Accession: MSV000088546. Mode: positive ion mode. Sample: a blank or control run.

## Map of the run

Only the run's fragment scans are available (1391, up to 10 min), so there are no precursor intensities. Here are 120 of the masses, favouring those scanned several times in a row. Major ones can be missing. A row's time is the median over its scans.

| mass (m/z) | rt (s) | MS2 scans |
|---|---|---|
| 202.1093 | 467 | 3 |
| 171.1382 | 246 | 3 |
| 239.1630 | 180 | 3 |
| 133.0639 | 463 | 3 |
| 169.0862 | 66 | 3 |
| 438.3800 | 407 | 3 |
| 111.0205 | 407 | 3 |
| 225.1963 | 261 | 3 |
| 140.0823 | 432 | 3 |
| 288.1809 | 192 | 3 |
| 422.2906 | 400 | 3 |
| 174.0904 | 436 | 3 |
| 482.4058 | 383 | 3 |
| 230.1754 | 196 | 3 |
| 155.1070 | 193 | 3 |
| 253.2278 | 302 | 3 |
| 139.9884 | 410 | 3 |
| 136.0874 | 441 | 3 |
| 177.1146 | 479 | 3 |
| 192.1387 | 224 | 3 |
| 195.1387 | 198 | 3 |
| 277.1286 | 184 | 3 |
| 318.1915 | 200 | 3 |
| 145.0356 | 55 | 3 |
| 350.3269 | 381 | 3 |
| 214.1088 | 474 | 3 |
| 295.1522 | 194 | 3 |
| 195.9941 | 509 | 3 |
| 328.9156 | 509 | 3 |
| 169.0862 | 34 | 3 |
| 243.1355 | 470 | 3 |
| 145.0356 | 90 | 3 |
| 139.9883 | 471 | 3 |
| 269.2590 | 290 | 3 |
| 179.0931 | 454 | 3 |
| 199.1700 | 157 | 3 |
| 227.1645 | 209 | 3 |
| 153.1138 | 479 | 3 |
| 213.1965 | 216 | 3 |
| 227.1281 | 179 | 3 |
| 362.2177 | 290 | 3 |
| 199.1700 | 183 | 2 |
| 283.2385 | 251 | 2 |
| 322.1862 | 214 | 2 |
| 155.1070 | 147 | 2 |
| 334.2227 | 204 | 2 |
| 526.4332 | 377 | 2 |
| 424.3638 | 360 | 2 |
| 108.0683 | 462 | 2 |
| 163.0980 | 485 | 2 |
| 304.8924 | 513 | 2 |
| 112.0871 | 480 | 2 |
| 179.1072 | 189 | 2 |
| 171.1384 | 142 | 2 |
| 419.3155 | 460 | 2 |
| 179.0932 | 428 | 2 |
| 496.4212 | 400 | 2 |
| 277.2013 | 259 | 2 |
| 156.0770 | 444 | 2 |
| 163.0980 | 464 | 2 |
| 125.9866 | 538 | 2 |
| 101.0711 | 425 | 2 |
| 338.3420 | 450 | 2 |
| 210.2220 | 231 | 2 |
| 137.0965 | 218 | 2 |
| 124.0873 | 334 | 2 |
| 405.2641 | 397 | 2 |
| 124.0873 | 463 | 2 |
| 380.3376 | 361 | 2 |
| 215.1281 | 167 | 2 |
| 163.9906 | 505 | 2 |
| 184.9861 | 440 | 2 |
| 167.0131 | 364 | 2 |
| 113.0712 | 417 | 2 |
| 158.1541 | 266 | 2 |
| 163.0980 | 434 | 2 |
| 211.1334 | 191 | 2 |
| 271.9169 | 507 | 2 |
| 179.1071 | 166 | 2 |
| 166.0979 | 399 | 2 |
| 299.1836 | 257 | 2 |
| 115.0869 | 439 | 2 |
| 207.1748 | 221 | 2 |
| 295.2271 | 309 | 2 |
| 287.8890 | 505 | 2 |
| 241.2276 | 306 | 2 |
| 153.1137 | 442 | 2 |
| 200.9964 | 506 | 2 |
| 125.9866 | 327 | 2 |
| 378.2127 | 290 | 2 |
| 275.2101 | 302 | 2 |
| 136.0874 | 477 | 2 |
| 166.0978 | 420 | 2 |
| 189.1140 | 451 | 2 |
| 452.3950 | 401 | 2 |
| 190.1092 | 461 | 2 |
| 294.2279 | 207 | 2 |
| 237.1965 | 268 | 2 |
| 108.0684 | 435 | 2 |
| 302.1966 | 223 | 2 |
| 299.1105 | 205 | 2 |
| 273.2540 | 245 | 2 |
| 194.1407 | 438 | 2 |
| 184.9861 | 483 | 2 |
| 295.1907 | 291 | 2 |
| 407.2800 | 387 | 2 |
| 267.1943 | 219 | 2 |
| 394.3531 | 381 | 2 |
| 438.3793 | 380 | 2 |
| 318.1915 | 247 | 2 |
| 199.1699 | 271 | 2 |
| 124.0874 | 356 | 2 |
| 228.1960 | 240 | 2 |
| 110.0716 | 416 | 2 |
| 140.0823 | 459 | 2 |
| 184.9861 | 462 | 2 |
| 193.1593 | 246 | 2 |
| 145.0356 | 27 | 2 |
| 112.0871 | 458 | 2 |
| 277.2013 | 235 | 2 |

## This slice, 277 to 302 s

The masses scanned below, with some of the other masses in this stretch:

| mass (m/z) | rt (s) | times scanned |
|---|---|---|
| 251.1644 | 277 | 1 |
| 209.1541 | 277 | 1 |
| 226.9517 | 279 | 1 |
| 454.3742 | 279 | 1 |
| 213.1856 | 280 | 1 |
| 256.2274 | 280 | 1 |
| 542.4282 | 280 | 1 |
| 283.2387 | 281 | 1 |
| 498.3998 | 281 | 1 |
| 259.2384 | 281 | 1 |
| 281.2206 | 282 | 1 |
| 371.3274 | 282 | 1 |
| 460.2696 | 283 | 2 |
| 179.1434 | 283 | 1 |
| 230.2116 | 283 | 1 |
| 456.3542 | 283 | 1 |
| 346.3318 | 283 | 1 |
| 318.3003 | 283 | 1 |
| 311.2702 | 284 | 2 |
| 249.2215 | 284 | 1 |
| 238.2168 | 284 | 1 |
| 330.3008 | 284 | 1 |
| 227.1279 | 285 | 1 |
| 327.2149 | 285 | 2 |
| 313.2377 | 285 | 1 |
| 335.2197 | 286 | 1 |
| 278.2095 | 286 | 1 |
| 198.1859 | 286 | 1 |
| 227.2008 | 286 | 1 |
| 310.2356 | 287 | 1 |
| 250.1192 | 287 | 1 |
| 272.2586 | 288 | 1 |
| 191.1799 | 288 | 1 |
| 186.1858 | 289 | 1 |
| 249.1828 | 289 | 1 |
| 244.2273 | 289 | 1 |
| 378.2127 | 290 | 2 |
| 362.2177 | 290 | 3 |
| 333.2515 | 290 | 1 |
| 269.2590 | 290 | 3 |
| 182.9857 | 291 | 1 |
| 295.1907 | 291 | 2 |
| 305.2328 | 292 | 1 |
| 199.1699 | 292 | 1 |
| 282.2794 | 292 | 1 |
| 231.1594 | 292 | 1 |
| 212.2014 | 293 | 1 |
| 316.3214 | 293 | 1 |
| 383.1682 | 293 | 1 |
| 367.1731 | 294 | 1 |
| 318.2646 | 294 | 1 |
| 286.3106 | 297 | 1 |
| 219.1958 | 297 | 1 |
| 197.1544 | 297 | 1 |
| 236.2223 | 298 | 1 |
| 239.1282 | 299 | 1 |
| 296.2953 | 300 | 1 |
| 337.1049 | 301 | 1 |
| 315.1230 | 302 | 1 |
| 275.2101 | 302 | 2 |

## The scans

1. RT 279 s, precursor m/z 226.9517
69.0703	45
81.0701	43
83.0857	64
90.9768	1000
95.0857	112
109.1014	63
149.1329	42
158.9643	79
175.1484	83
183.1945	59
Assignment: Reads as salt cluster ion.

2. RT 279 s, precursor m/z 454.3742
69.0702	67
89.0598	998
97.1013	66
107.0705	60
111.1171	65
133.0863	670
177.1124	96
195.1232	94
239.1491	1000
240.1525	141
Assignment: Tentatively CCCCCCCCCCCOCCOCCOCCOCCOCCOCCO or a related isomer (C23H48O7, [M+NH4]+).

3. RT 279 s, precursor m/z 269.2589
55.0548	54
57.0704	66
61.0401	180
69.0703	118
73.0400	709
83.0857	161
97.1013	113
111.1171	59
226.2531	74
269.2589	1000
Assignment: Ion C16H33N2O+, likely [M+H]+ of C16H32N2O; structure open.

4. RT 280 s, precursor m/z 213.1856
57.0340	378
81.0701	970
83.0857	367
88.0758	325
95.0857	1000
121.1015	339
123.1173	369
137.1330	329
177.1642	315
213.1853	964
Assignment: Losses from the precursor: 2 H2O to 177.1642. Ion C13H25O2+, likely [M+H]+ of C13H24O2; structure open.

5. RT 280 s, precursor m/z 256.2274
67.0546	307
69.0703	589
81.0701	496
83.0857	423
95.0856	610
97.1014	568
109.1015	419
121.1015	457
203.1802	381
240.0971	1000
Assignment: Ion C15H30NO2+, likely [M+NH4]+ of C15H26O2; structure open.

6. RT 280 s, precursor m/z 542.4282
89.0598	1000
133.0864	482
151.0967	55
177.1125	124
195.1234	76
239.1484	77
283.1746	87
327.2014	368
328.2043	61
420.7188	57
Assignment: Ion C27H60NO9+, likely [M+NH4]+ of C27H56O9; structure open.
Candidates for C27H56O9 [M+NH4]+, with the chance of each:
  CCCCCCCCCCCOCCOCCOCCOCCOCCOCCOCCOCCO, p=0.13
  other, p=0.87

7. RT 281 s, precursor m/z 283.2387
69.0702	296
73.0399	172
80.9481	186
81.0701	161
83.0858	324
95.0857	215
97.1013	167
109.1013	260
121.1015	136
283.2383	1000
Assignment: Low-mass fragments fit 109.1013 C8H13+, 95.0857 C7H11+, 83.0858 C6H11+, 73.0399 C2H5N2O+, 69.0702 C5H9+. Candidate ion formulas, none certain: C16H31N2O2+, score 0.47.

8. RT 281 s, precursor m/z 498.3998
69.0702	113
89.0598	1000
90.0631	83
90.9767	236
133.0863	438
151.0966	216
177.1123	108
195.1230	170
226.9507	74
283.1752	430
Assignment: Best ion formula, uncertain: C25H56NO8+.
Candidates for C25H52O8 [M+NH4]+, with the chance of each:
  OCCCCCCCCCCCCCOCCOCCOCCOCCOCCOCCO (in silico), p=0.09
  CCCCCCCCCCCC(O)COCCOCCOCCOCCOCCOCCO (in silico), p=0.03
  other, p=0.88

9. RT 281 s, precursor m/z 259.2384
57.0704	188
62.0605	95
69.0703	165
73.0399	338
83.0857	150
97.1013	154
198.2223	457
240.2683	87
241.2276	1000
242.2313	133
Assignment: Ion C14H31N2O2+, likely [M+H]+ of C14H30N2O2; structure open.

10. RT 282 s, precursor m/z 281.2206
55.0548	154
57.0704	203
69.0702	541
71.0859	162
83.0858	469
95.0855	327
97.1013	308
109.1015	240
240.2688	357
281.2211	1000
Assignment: Elutes with scan 9, and the two masses fit one molecule, C14H30N2O2, as [M+H]+ there and [M+Na]+ here. So this ion is probably C14H30N2NaO2+.

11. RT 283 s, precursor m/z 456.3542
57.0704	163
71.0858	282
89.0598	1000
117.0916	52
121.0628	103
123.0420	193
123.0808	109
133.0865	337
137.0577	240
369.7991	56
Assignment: Low-mass fragments fit 133.0865 C6H13O3+, 123.0808 C8H11O+, 89.0598 C4H9O2+, 71.0858 C5H11+, 57.0704 C4H9+.

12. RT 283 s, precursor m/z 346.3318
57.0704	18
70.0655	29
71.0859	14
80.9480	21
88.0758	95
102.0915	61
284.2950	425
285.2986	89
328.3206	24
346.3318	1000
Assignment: Tentatively 2-[2-(2-hydroxyethoxy)ethyl-tetradecylamino]ethanol, CCCCCCCCCCCCCCN(CCO)CCOCCO or a related isomer (C20H43NO3, [M+H]+).

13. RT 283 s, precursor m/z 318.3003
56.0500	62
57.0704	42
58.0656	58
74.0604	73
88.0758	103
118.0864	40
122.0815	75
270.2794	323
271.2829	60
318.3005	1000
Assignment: Tentatively N,N-bis(2-hydroxyethyl)tetradecan-1-amine oxide, CCCCCCCCCCCCCC[N+]([O-])(CCO)CCO or a related isomer (C18H39NO3, [M+H]+). Class: Organonitrogen compounds.

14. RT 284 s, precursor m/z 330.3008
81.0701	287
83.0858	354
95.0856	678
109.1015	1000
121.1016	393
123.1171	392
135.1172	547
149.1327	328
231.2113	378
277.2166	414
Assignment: Low-mass fragments fit 123.1171 C9H15+, 121.1016 C9H13+, 109.1015 C8H13+, 95.0856 C7H11+, 83.0858 C6H11+. Candidate ion formulas, none certain: C19H40NO3+, score 0.73. Top candidate: [M+H]+ of C19H39NO3. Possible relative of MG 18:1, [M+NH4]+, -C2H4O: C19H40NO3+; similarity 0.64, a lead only.

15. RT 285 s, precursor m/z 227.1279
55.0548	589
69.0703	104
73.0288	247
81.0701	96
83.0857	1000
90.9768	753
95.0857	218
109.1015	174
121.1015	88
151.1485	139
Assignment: Losses from the precursor: C5H8O4 to 95.0857. Tentatively 1,6-Bis(acryloyloxy)hexane, C=CC(=O)OCCCCCCOC(=O)C=C or a related isomer (C12H18O4, [M+H]+).
Candidates for C12H18O4 [M+H]+, with the chance of each:
  1,6-Bis(acryloyloxy)hexane, C=CC(=O)OCCCCCCOC(=O)C=C, p=0.20
  (3-methyl-5-prop-2-enoyloxypentyl) prop-2-enoate, C=CC(=O)OCCC(C)CCOC(=O)C=C, p=0.04
  other, p=0.76

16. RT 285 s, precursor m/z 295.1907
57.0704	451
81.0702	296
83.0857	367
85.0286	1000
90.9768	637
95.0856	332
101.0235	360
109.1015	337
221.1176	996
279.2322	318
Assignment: Best ion formula, uncertain: C17H27O4+.

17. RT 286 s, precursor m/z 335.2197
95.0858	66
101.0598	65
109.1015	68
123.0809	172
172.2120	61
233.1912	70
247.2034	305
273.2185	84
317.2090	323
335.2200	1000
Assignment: Losses from the precursor: H2O to 317.2090. Ion C18H32NaO4+, likely [M+Na]+ of C18H32O4; structure open.

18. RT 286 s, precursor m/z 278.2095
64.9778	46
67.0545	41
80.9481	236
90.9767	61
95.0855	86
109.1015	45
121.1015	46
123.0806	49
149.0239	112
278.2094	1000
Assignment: Ion formula C15H29NNaO2+; adduct and structure open. This ion alone may not settle the call.

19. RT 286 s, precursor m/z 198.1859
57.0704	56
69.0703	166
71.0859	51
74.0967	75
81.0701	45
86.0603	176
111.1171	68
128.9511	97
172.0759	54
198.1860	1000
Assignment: Ion C12H24NO+, likely [M+H]+ of C12H23NO; structure open. This scan alone may not settle the call.

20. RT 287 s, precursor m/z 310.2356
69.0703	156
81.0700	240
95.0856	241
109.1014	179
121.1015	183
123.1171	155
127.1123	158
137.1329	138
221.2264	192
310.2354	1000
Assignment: Likely Lauryl diethanolamide, CCCCCCCCCCCC(=O)N(CCO)CCO or a close isomer (C16H33NO3, [M+Na]+). This ion alone may not settle the call.

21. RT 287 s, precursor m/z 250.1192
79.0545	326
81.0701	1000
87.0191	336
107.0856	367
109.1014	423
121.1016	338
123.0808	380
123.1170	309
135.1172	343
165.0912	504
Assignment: Best ion formula, uncertain: C12H16N3O3+.

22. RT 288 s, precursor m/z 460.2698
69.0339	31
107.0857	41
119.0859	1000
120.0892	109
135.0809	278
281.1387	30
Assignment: Best ion formula, uncertain: C26H38NO6+. This scan alone may not settle the call.

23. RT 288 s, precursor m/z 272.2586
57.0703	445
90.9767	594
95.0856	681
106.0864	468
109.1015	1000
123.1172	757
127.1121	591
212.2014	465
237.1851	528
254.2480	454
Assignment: Ion formula C16H34NO2+; adduct and structure open.

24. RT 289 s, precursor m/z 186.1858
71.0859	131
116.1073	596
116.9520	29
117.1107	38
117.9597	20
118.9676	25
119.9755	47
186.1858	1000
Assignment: Ion C11H24NO+, likely [M+H]+ of C11H23NO; structure open. This scan alone may not settle the call.

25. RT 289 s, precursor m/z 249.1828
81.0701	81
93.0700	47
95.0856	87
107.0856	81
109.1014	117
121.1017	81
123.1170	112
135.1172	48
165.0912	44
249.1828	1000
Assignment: Ion C14H26NaO2+, likely [M+Na]+ of C14H26O2; structure open. This ion alone may not settle the call.

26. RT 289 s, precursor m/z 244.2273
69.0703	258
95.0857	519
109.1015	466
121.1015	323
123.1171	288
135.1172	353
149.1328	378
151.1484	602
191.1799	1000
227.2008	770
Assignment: Comes out with scan 25, and the two masses fit one molecule, C14H26O2, as [M+Na]+ there and [M+NH4]+ here. That would make the ion C14H30NO2+.

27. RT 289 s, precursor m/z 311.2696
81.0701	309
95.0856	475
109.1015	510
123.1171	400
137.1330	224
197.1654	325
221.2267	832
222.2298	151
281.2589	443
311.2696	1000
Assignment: Losses from the precursor: CH2O to 281.2589. Best ion formula, uncertain: C18H35N2O2+.

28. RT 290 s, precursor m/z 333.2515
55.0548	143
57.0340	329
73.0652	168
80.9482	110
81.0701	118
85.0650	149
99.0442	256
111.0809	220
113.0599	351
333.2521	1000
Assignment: Best ion formula, uncertain: C18H34N2NaO2+. This ion alone may not settle the call.

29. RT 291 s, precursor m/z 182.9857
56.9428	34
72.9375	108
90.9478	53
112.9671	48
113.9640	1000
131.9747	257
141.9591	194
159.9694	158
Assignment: Reads as inorganic or metal-containing ion.

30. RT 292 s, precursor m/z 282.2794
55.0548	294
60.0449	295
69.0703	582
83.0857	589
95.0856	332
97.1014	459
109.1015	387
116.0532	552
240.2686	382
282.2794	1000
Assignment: Losses from the precursor: C2H2O to 240.2686. Ion C18H36NO+, likely [M+H]+ of C18H35NO; structure open.
Candidates for C18H35NO [M+H]+, with the chance of each:
  N-[(E)-hexadec-2-enyl]acetamide, CCCCCCCCCCCCCC=CCNC(C)=O, p=0.18
  other, p=0.82

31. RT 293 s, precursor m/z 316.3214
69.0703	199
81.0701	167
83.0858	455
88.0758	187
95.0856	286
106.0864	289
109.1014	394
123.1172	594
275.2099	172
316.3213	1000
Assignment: Best ion formula, uncertain: C19H42NO2+.

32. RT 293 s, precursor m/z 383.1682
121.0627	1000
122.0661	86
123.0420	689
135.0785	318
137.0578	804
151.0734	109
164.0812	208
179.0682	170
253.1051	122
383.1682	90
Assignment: Ion C17H28NaO8+, likely [M+Na]+ of C17H28O8; structure open. This ion alone may not settle the call.

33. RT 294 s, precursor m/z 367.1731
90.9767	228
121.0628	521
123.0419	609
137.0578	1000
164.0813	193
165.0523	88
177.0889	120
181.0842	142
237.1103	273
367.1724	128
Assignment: Best ion formula, uncertain: C17H28NaO7+.

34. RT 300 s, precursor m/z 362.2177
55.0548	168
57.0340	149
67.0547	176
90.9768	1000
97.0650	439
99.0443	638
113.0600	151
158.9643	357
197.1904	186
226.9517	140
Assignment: Ion C17H32NO7+, likely [M+NH4]+ of C17H28O7; structure open.

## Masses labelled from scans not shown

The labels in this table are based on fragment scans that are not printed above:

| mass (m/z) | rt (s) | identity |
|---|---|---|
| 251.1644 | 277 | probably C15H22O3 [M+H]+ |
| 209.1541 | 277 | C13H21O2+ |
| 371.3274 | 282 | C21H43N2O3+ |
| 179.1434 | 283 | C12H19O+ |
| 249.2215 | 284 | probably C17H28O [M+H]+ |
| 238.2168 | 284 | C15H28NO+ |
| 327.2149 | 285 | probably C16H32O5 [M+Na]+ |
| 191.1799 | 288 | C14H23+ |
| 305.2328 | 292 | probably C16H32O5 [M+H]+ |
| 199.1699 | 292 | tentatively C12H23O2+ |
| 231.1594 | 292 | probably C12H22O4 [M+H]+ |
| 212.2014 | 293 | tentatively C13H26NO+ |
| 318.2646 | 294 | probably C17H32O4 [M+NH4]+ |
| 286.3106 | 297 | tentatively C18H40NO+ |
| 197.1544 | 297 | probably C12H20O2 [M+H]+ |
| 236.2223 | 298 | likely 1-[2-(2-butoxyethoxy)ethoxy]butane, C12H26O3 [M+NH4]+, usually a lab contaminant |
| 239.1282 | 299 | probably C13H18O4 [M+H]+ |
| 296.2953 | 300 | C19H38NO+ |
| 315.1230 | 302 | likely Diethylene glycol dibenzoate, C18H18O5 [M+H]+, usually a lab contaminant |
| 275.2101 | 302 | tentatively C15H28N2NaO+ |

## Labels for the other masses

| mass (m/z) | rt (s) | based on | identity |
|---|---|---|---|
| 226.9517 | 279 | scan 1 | probably a salt cluster ion |
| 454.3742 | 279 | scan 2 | tentatively CCCCCCCCCCCOCCOCCOCCOCCOCCOCCO or an isomer, C23H48O7 [M+NH4]+, usually a lab contaminant |
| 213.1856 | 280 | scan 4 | probably C13H24O2 [M+H]+ |
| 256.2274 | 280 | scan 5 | probably C15H26O2 [M+NH4]+ |
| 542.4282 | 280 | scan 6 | probably C27H56O9 [M+NH4]+ |
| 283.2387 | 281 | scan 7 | unknown |
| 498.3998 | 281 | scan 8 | tentatively C25H56NO8+ |
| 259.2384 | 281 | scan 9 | probably C14H30N2O2 [M+H]+ |
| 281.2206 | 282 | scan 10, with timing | probably [M+Na]+ of the molecule that gives 259.2384 (C14H30N2O2) |
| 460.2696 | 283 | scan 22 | tentatively C26H38NO6+ |
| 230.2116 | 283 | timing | probably [M+NH4]+ of the molecule that gives 213.1856 (C13H24O2) |
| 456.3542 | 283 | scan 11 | unknown |
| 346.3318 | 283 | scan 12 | tentatively 2-[2-(2-hydroxyethoxy)ethyl-tetradecylamino]ethanol or an isomer, C20H43NO3 [M+H]+, usually a lab contaminant |
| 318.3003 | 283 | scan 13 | tentatively N,N-bis(2-hydroxyethyl)tetradecan-1-amine oxide or an isomer, C18H39NO3 [M+H]+, usually a lab contaminant |
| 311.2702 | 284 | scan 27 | tentatively C18H35N2O2+ |
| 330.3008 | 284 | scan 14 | unknown |
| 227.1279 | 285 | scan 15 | tentatively 1,6-Bis(acryloyloxy)hexane or an isomer, C12H18O4 [M+H]+, usually a lab contaminant |
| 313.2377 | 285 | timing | probably [M+H]+ of the molecule that gives 335.2197 (C18H32O4) |
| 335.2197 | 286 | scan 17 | probably C18H32O4 [M+Na]+ |
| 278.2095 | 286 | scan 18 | probably C15H29NNaO2+ |
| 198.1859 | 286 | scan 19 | probably C12H23NO [M+H]+ |
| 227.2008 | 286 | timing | probably [M+H]+ of the molecule that gives 249.1828 (C14H26O2) |
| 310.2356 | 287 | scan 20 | likely Lauryl diethanolamide or an isomer, C16H33NO3 [M+Na]+, usually a lab contaminant |
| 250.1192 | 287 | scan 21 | tentatively C12H16N3O3+ |
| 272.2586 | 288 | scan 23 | C16H34NO2+ |
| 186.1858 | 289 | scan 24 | probably C11H23NO [M+H]+ |
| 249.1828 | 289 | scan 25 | probably C14H26O2 [M+Na]+ |
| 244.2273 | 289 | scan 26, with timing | probably [M+NH4]+ of the molecule that gives 249.1828 (C14H26O2) |
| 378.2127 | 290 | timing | probably [M+NH4]+ of the molecule that gives 383.1682 (C17H28O8) |
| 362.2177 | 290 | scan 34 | probably C17H28O7 [M+NH4]+ |
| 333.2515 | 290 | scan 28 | tentatively C18H34N2NaO2+ |
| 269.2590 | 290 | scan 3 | probably C16H32N2O [M+H]+ |
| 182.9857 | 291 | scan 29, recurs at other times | probably an inorganic or metal-containing ion (perhaps background, or a peak's tail) |
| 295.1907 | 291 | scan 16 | tentatively C17H27O4+ |
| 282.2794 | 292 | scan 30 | probably C18H35NO [M+H]+ |
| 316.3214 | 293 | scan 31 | tentatively C19H42NO2+ |
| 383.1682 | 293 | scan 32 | probably C17H28O8 [M+Na]+ |
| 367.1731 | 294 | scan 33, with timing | probably [M+Na]+ of the molecule that gives 362.2177 (C17H28O7) |
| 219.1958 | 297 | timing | probably [M+H]+ of the molecule that gives 236.2223 (likely 1-[2-(2-butoxyethoxy)ethoxy]butane), usually a lab contaminant |
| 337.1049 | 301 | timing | probably [M+Na]+ of the molecule that gives 315.1230 (likely Diethylene glycol dibenzoate), usually a lab contaminant |

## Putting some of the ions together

- At 280 s, 2 masses probably come from one molecule, C13H24O2: 213.1856 [M+H]+ and 230.2116 [M+NH4]+.
- At 281 s, 2 masses probably come from one molecule, C14H30N2O2: 259.2384 [M+H]+ and 281.2206 [M+Na]+.
- At 286 s, 2 masses probably come from one molecule, C18H32O4: 335.2197 [M+Na]+ and 313.2377 [M+H]+.
- At 289 s, 3 masses probably come from one molecule, C14H26O2: 249.1828 [M+Na]+, 227.2008 [M+H]+ and 244.2273 [M+NH4]+.
- At 290 s, 2 masses probably come from one molecule, C17H28O7: 362.2177 [M+NH4]+ and 367.1731 [M+Na]+.
- At 293 s, 2 masses probably come from one molecule, C17H28O8: 383.1682 [M+Na]+ and 378.2127 [M+NH4]+.
- At 298 s, 2 masses probably come from one molecule, likely 1-[2-(2-butoxyethoxy)ethoxy]butane (C12H26O3), usually a lab contaminant: 236.2223 [M+NH4]+ and 219.1958 [M+H]+.
- At 302 s, 2 masses probably come from one molecule, likely Diethylene glycol dibenzoate (C18H18O5), usually a lab contaminant: 315.1230 [M+H]+ and 337.1049 [M+Na]+.